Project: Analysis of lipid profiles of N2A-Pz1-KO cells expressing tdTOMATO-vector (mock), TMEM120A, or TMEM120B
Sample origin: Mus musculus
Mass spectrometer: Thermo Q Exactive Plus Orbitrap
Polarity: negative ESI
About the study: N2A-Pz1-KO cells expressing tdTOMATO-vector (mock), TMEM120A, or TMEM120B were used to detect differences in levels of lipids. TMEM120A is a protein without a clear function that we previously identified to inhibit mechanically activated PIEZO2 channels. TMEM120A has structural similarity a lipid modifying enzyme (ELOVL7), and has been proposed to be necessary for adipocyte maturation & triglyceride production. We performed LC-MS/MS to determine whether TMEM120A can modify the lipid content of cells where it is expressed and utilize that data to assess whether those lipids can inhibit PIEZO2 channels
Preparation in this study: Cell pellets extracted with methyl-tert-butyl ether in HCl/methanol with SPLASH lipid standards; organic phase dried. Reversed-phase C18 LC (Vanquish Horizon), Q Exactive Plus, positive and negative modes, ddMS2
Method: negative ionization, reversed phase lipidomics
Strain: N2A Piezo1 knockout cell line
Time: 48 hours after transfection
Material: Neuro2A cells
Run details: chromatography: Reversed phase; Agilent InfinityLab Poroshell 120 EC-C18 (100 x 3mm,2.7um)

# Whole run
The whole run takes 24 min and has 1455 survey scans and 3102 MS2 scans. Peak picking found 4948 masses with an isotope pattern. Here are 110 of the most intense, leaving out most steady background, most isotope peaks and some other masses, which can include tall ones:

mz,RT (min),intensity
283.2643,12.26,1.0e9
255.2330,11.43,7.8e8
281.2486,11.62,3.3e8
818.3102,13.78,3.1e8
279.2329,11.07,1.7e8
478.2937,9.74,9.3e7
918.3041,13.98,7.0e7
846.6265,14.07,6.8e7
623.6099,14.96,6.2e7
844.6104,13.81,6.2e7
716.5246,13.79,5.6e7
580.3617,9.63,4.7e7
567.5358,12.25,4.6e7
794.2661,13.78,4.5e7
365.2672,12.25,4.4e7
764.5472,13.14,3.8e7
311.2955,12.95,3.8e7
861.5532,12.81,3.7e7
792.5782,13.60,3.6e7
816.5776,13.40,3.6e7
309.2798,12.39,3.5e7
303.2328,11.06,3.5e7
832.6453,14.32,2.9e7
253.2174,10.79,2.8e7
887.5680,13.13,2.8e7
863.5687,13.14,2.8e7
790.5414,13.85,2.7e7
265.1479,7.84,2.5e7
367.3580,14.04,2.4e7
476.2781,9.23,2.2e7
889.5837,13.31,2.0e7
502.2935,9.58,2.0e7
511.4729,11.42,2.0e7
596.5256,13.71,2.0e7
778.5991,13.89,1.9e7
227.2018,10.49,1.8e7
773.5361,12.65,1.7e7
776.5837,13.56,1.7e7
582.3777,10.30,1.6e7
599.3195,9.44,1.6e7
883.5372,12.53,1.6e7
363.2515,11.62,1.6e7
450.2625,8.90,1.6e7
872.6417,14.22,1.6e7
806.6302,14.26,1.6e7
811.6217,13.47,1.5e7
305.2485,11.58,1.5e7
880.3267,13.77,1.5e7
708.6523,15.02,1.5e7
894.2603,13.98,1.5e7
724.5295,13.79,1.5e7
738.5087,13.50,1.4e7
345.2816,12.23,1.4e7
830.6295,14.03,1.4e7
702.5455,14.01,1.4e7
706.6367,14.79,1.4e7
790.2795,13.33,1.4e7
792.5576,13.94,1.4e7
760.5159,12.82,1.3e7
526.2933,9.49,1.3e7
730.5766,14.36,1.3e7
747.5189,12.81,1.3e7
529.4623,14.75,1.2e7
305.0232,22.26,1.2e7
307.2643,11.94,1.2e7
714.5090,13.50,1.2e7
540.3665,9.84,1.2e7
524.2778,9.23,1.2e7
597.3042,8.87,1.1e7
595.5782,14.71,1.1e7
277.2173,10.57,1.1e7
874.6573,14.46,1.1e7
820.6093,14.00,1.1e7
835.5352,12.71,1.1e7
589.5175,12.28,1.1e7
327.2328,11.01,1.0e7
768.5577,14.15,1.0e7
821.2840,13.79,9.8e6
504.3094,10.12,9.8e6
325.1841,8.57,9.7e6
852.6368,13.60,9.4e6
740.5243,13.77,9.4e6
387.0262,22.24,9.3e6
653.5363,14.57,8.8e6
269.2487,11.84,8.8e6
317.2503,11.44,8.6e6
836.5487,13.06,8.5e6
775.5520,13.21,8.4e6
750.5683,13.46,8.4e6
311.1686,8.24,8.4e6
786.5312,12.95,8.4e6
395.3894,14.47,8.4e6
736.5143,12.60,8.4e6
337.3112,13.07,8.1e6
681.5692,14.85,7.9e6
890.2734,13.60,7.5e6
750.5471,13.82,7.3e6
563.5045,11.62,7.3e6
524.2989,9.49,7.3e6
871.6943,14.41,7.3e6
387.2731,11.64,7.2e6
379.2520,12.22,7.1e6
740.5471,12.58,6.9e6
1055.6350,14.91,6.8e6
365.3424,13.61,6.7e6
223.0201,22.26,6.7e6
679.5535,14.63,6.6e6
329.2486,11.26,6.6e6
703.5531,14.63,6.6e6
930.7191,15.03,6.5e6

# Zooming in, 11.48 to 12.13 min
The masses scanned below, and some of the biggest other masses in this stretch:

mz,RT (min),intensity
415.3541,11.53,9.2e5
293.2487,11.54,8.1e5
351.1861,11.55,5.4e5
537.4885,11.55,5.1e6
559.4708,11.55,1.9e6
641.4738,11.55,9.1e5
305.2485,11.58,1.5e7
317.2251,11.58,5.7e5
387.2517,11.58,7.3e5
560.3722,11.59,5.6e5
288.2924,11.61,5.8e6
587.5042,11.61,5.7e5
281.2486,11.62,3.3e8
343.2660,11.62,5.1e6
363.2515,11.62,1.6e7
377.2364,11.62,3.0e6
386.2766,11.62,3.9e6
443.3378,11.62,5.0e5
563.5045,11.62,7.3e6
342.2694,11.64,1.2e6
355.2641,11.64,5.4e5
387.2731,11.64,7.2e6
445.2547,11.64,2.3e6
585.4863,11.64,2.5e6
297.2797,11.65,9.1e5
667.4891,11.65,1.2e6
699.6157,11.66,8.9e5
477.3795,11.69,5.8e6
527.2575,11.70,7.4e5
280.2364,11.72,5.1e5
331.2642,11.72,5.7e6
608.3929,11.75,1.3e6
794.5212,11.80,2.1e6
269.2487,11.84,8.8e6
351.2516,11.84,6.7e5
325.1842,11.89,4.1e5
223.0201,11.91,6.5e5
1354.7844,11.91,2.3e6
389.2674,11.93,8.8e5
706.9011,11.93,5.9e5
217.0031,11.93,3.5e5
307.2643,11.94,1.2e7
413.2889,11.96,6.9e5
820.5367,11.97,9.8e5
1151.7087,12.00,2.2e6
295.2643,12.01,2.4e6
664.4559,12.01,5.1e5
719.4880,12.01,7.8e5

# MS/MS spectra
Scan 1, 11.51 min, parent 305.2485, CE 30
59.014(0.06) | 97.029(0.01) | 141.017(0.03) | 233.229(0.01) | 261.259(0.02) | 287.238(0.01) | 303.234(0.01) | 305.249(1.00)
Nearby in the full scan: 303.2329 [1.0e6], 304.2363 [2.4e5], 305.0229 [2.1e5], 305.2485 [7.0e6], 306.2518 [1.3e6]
Ion C20H33O2-, likely [M-H]- of C20H34O2; structure open. Estimated probability 0.81.
Fragment ions:
m/z 59.014 C2H3O2-
m/z 97.029 C5H5O2-
m/z 233.229 C17H29-
m/z 261.259 C19H33-
m/z 287.238 C20H31O-
m/z 305.249 C20H33O2- (precursor)

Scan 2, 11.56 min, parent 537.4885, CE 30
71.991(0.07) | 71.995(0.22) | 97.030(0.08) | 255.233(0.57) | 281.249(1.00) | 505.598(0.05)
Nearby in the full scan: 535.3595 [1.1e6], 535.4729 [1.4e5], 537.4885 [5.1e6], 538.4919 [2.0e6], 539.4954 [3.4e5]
Best ion formula, uncertain: C34H65O4-. Estimated probability 0.86. Class: Fatty Acyls.
Fragment ions:
m/z 97.030 C5H5O2-
m/z 255.233 C16H31O2-
m/z 281.249 C18H33O2-

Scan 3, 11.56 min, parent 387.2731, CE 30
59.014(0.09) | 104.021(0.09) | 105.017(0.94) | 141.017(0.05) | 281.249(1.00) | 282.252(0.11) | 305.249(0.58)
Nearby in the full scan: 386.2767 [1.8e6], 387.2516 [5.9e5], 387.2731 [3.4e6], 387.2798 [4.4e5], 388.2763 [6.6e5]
Best ion formula, uncertain: C21H39O6-. This ion alone may not settle the call. Estimated probability 0.68.
Fragment ions:
m/z 59.014 C2H3O2-
m/z 281.249 C18H33O2-
m/z 305.249 C20H33O2-

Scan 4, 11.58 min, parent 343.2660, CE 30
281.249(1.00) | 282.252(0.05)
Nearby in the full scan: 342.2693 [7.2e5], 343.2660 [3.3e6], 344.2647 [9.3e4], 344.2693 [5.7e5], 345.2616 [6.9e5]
Best ion formula, uncertain: C20H37O4-. The selected precursor is its M+2 isotope peak. Estimated probability 0.62.

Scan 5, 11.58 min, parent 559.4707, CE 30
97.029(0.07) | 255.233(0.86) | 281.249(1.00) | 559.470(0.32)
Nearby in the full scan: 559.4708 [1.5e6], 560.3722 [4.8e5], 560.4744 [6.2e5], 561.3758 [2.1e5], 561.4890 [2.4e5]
Best ion formula, uncertain: C34H64NaO4-. This ion alone may not settle the call. Estimated probability 0.79.
Fragment ions:
m/z 97.029 C5H5O2-
m/z 255.233 C16H31O2-
m/z 281.249 C18H33O2-
m/z 559.470 C34H64NaO4- (precursor)

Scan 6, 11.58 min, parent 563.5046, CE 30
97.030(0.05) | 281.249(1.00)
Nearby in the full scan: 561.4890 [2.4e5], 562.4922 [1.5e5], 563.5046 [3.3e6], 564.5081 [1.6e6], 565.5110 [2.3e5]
Composition C36H67O4-; not identified further. Estimated probability 0.95.
Fragment ions:
m/z 97.030 C5H5O2-
m/z 281.249 C18H33O2-

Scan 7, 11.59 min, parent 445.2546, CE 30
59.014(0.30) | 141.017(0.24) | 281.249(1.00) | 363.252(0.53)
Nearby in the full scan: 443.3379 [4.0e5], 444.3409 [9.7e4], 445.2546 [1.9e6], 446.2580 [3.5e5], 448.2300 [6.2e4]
A weak lead: FA 22:4, C22H36O2, [M+CF3COO]-. This ion alone may not settle the call. Estimated probability 0.57.
Fragment ions:
m/z 59.014 C2H3O2-
m/z 141.017 C4H4F3O2-
m/z 281.249 C18H33O2-

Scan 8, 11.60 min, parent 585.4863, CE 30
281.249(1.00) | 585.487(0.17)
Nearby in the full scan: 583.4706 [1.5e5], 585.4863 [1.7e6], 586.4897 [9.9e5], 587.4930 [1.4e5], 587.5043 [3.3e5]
[M+Na-2H]- of C36H68O4; probably FAHFA 36:1, CCCCCCCCC=CCCCCCCCC(=O)OC(CCCCCCCCC)CCCCCCCC(=O)O or a near isomer. This ion alone may not settle the call. Estimated probability 0.73.
Fragment ions:
m/z 281.249 C18H33O2-
m/z 585.487 C36H66NaO4- (precursor)

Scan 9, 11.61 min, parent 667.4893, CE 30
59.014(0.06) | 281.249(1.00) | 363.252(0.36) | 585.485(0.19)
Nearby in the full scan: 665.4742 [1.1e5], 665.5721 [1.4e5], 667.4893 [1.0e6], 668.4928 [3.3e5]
By mass alone: 59.014 C2H3O2-. Formula candidates: C37H67N2O8- 0.13.

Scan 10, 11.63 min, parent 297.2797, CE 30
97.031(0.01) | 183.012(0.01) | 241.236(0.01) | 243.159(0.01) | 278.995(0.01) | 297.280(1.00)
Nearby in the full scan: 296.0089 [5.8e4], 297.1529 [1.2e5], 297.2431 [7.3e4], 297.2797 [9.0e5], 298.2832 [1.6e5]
Best ion formula, uncertain: C19H37O2-.

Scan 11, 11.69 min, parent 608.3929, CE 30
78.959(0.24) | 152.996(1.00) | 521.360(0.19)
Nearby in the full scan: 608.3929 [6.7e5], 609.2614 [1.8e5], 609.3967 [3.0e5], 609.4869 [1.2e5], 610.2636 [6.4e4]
Probably PS O-24:0, C30H60NO9P, as [M-H]-. Estimated probability 0.83.
Fragment ions:
m/z 78.959 O3P-
m/z 152.996 C3H6O5P-
m/z 521.360 C27H54O7P-

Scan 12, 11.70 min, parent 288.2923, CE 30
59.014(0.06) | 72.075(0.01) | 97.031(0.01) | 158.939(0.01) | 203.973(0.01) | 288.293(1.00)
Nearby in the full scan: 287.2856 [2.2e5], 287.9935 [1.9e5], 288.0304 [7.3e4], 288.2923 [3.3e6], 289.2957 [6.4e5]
By mass alone: 59.014 C2H3O2-. Formula candidates: C17H38NO2- 0.59.

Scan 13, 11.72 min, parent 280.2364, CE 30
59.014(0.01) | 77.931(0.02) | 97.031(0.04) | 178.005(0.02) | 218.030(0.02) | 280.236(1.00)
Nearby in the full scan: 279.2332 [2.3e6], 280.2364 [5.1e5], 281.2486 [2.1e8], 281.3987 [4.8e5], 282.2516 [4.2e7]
Best ion formula, uncertain: C18H31O2-. The selected precursor is its M+1 isotope peak.

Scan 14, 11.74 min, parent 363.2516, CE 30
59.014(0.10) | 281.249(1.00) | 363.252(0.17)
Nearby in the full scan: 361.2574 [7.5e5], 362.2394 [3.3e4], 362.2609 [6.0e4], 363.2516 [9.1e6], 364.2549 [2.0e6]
Composition C20H36NaO4-; not identified further. This ion alone may not settle the call. Estimated probability 0.94.
Fragment ions:
m/z 59.014 C2H3O2-
m/z 281.249 C18H33O2-
m/z 363.252 C20H36NaO4- (precursor)

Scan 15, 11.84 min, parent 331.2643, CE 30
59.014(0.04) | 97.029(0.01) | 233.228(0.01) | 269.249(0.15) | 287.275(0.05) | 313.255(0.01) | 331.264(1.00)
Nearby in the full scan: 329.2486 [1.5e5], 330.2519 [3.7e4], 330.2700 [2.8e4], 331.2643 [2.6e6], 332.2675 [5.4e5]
Composition C22H35O2-; not identified further.

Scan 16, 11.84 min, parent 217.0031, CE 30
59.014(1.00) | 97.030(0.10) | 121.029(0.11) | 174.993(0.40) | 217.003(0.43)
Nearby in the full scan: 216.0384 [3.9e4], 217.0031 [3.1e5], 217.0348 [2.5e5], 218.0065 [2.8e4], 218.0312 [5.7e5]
Neutral losses: C2H2O to 174.993. By mass alone: 59.014 C2H3O2-. Formula candidates: C7H6ClN2O4- 0.09.

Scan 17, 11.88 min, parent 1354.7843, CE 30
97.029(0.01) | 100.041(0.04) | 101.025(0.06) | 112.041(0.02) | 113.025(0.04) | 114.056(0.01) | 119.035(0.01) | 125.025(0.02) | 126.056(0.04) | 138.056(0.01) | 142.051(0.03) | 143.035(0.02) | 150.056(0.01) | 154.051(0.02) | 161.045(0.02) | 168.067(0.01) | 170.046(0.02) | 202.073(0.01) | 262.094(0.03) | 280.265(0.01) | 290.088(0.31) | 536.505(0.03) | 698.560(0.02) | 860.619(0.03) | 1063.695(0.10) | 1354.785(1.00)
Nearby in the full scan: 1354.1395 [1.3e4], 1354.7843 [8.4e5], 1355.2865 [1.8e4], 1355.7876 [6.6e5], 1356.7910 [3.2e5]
[M-H]- of C65H117N3O26; a weak lead is GM2 d20:1/14:0, CCCCCCCCCCCCCCCC=CC(O)C(COC1OC(CO)C(OC2OC(CO)C(OC3OC(CO)C(O)C(O)C3NC(C)=O)C(OC3(C(=O)O)CC(O)C(NC(C)=O)C(C(O)C(O)CO)O3)C2O)C(O)C1O)NC(=O)CCCCCCCCCCCCC or something close to it. Estimated probability 0.52.
Fragment ions:
m/z 97.029 C5H5O2-
m/z 100.041 C4H6NO2-
m/z 101.025 C4H5O3-
m/z 112.041 C5H6NO2-
m/z 113.025 C5H5O3-
m/z 114.056 C5H8NO2-
m/z 119.035 C4H7O4-
m/z 125.025 C6H5O3-
m/z 126.056 C6H8NO2-
m/z 138.056 C7H8NO2-
m/z 142.051 C6H8NO3-
m/z 143.035 C6H7O4-
m/z 150.056 C8H8NO2-
m/z 154.051 C7H8NO3-
m/z 161.045 C6H9O5-
m/z 168.067 C8H10NO3-
m/z 170.046 C7H8NO4-
m/z 202.073 C8H12NO5-
m/z 262.094 C10H16NO7-
m/z 280.265 C18H34NO-
m/z 290.088 C11H16NO8-
m/z 860.619 C45H86N3O12-
m/z 1354.785 C65H116N3O26- (precursor)

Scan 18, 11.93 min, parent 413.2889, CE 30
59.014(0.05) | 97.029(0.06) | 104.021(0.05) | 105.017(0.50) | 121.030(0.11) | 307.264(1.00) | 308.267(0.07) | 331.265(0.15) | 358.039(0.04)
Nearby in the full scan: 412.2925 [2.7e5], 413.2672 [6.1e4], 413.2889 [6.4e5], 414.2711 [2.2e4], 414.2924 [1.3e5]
No annotation.

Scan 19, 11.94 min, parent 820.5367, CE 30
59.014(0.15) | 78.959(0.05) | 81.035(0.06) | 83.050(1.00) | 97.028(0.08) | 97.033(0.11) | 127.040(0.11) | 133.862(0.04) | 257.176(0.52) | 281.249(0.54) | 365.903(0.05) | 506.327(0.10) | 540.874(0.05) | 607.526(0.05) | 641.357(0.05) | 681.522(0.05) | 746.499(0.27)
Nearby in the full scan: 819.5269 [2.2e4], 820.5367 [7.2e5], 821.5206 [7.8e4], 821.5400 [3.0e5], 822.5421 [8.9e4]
A weak lead: PC 32:2;O2, C40H76NO10P, [M+CH3COO]-. Estimated probability 0.64.
Fragment ions:
m/z 59.014 C2H3O2-
m/z 78.959 O3P-
m/z 81.035 C5H5O-
m/z 83.050 C5H7O-
m/z 127.040 C6H7O3-
m/z 257.176 C14H25O4-
m/z 281.249 C18H33O2-
m/z 506.327 C25H49NO7P-
m/z 681.522 C40H74O6P-
m/z 746.499 C39H73NO10P-

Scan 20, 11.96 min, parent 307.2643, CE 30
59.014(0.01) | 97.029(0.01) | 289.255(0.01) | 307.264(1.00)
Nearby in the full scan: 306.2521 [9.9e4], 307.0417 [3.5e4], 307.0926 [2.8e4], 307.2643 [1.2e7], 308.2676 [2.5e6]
Ion C20H35O2-, likely [M-H]- of C20H36O2; structure open. Estimated probability 0.75.
Fragment ions:
m/z 59.014 C2H3O2-
m/z 97.029 C5H5O2-
m/z 289.255 C20H33O-
m/z 307.264 C20H35O2- (precursor)

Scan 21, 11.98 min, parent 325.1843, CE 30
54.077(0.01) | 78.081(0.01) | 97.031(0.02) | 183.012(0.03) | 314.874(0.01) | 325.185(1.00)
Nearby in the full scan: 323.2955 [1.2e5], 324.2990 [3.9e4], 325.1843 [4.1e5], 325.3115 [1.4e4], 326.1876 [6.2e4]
Best ion formula, uncertain: C18H29O3S-.

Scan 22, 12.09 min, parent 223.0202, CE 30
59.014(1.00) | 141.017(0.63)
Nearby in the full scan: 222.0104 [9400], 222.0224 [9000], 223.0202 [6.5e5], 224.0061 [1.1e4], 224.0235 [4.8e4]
Probably not a sample metabolite as such: salt cluster ion, C6H9O6Na2-. Estimated probability 0.97.

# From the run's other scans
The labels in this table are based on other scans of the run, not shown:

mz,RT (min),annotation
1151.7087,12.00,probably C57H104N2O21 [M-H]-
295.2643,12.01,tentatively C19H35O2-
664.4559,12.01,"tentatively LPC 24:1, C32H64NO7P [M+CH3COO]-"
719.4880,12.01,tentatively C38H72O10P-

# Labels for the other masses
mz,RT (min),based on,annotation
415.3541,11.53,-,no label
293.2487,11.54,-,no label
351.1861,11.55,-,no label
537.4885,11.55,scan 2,tentatively C34H65O4-
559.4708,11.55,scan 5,tentatively C34H64NaO4-
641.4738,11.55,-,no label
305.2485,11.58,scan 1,probably C20H34O2 [M-H]-
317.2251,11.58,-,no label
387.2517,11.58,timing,probably [M-H+CH3COONa]- of the molecule that gives 305.2485 (C20H34O2)
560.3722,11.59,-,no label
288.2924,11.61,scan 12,no label
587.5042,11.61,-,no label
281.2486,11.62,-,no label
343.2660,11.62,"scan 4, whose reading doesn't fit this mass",no label
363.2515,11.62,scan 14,probably C20H36NaO4-
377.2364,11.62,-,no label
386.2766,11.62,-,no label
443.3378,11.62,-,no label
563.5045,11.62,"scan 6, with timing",probably [M-H]- of the molecule that gives 585.4863 (likely FAHFA 36:1 or an isomer)
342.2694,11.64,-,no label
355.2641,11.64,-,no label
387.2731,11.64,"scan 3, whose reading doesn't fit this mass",no label
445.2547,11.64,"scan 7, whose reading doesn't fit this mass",no label
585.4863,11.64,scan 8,"likely FAHFA 36:1 or an isomer, C36H68O4 [M+Na-2H]-"
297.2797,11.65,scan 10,tentatively C19H37O2-
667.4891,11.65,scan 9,no label
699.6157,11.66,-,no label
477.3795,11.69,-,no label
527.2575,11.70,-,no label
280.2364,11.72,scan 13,perhaps an isotope peak of C18H31O2-
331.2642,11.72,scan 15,probably C22H35O2-
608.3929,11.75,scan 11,"likely PS O-24:0, C30H60NO9P [M-H]-"
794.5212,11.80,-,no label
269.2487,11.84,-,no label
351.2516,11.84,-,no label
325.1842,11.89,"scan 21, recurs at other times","tentatively C18H29O3S- (perhaps background, or a peak's tail)"
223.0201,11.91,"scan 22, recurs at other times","probably a salt cluster ion (perhaps background, or a peak's tail)"
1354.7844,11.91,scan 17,"tentatively GM2 d20:1/14:0 or an isomer, C65H117N3O26 [M-H]-"
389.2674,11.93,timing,probably [M-H+CH3COONa]- of the molecule that gives 307.2643 (C20H36O2)
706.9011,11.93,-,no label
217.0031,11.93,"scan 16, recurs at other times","no label (perhaps background, or a peak's tail)"
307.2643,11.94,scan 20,probably C20H36O2 [M-H]-
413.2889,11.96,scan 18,no label
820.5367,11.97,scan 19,"tentatively PC 32:2;O2, C40H76NO10P [M+CH3COO]-"

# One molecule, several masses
- At 11.58 min, 2 masses probably come from one molecule, C20H34O2: 305.2485 [M-H]- and 387.2517 [M-H+CH3COONa]-.
- At 11.64 min, 2 masses probably come from one molecule, likely FAHFA 36:1 or an isomer (C36H68O4): 585.4863 [M+Na-2H]- and 563.5045 [M-H]-.
- At 11.94 min, 2 masses probably come from one molecule, C20H36O2: 307.2643 [M-H]- and 389.2674 [M-H+CH3COONa]-.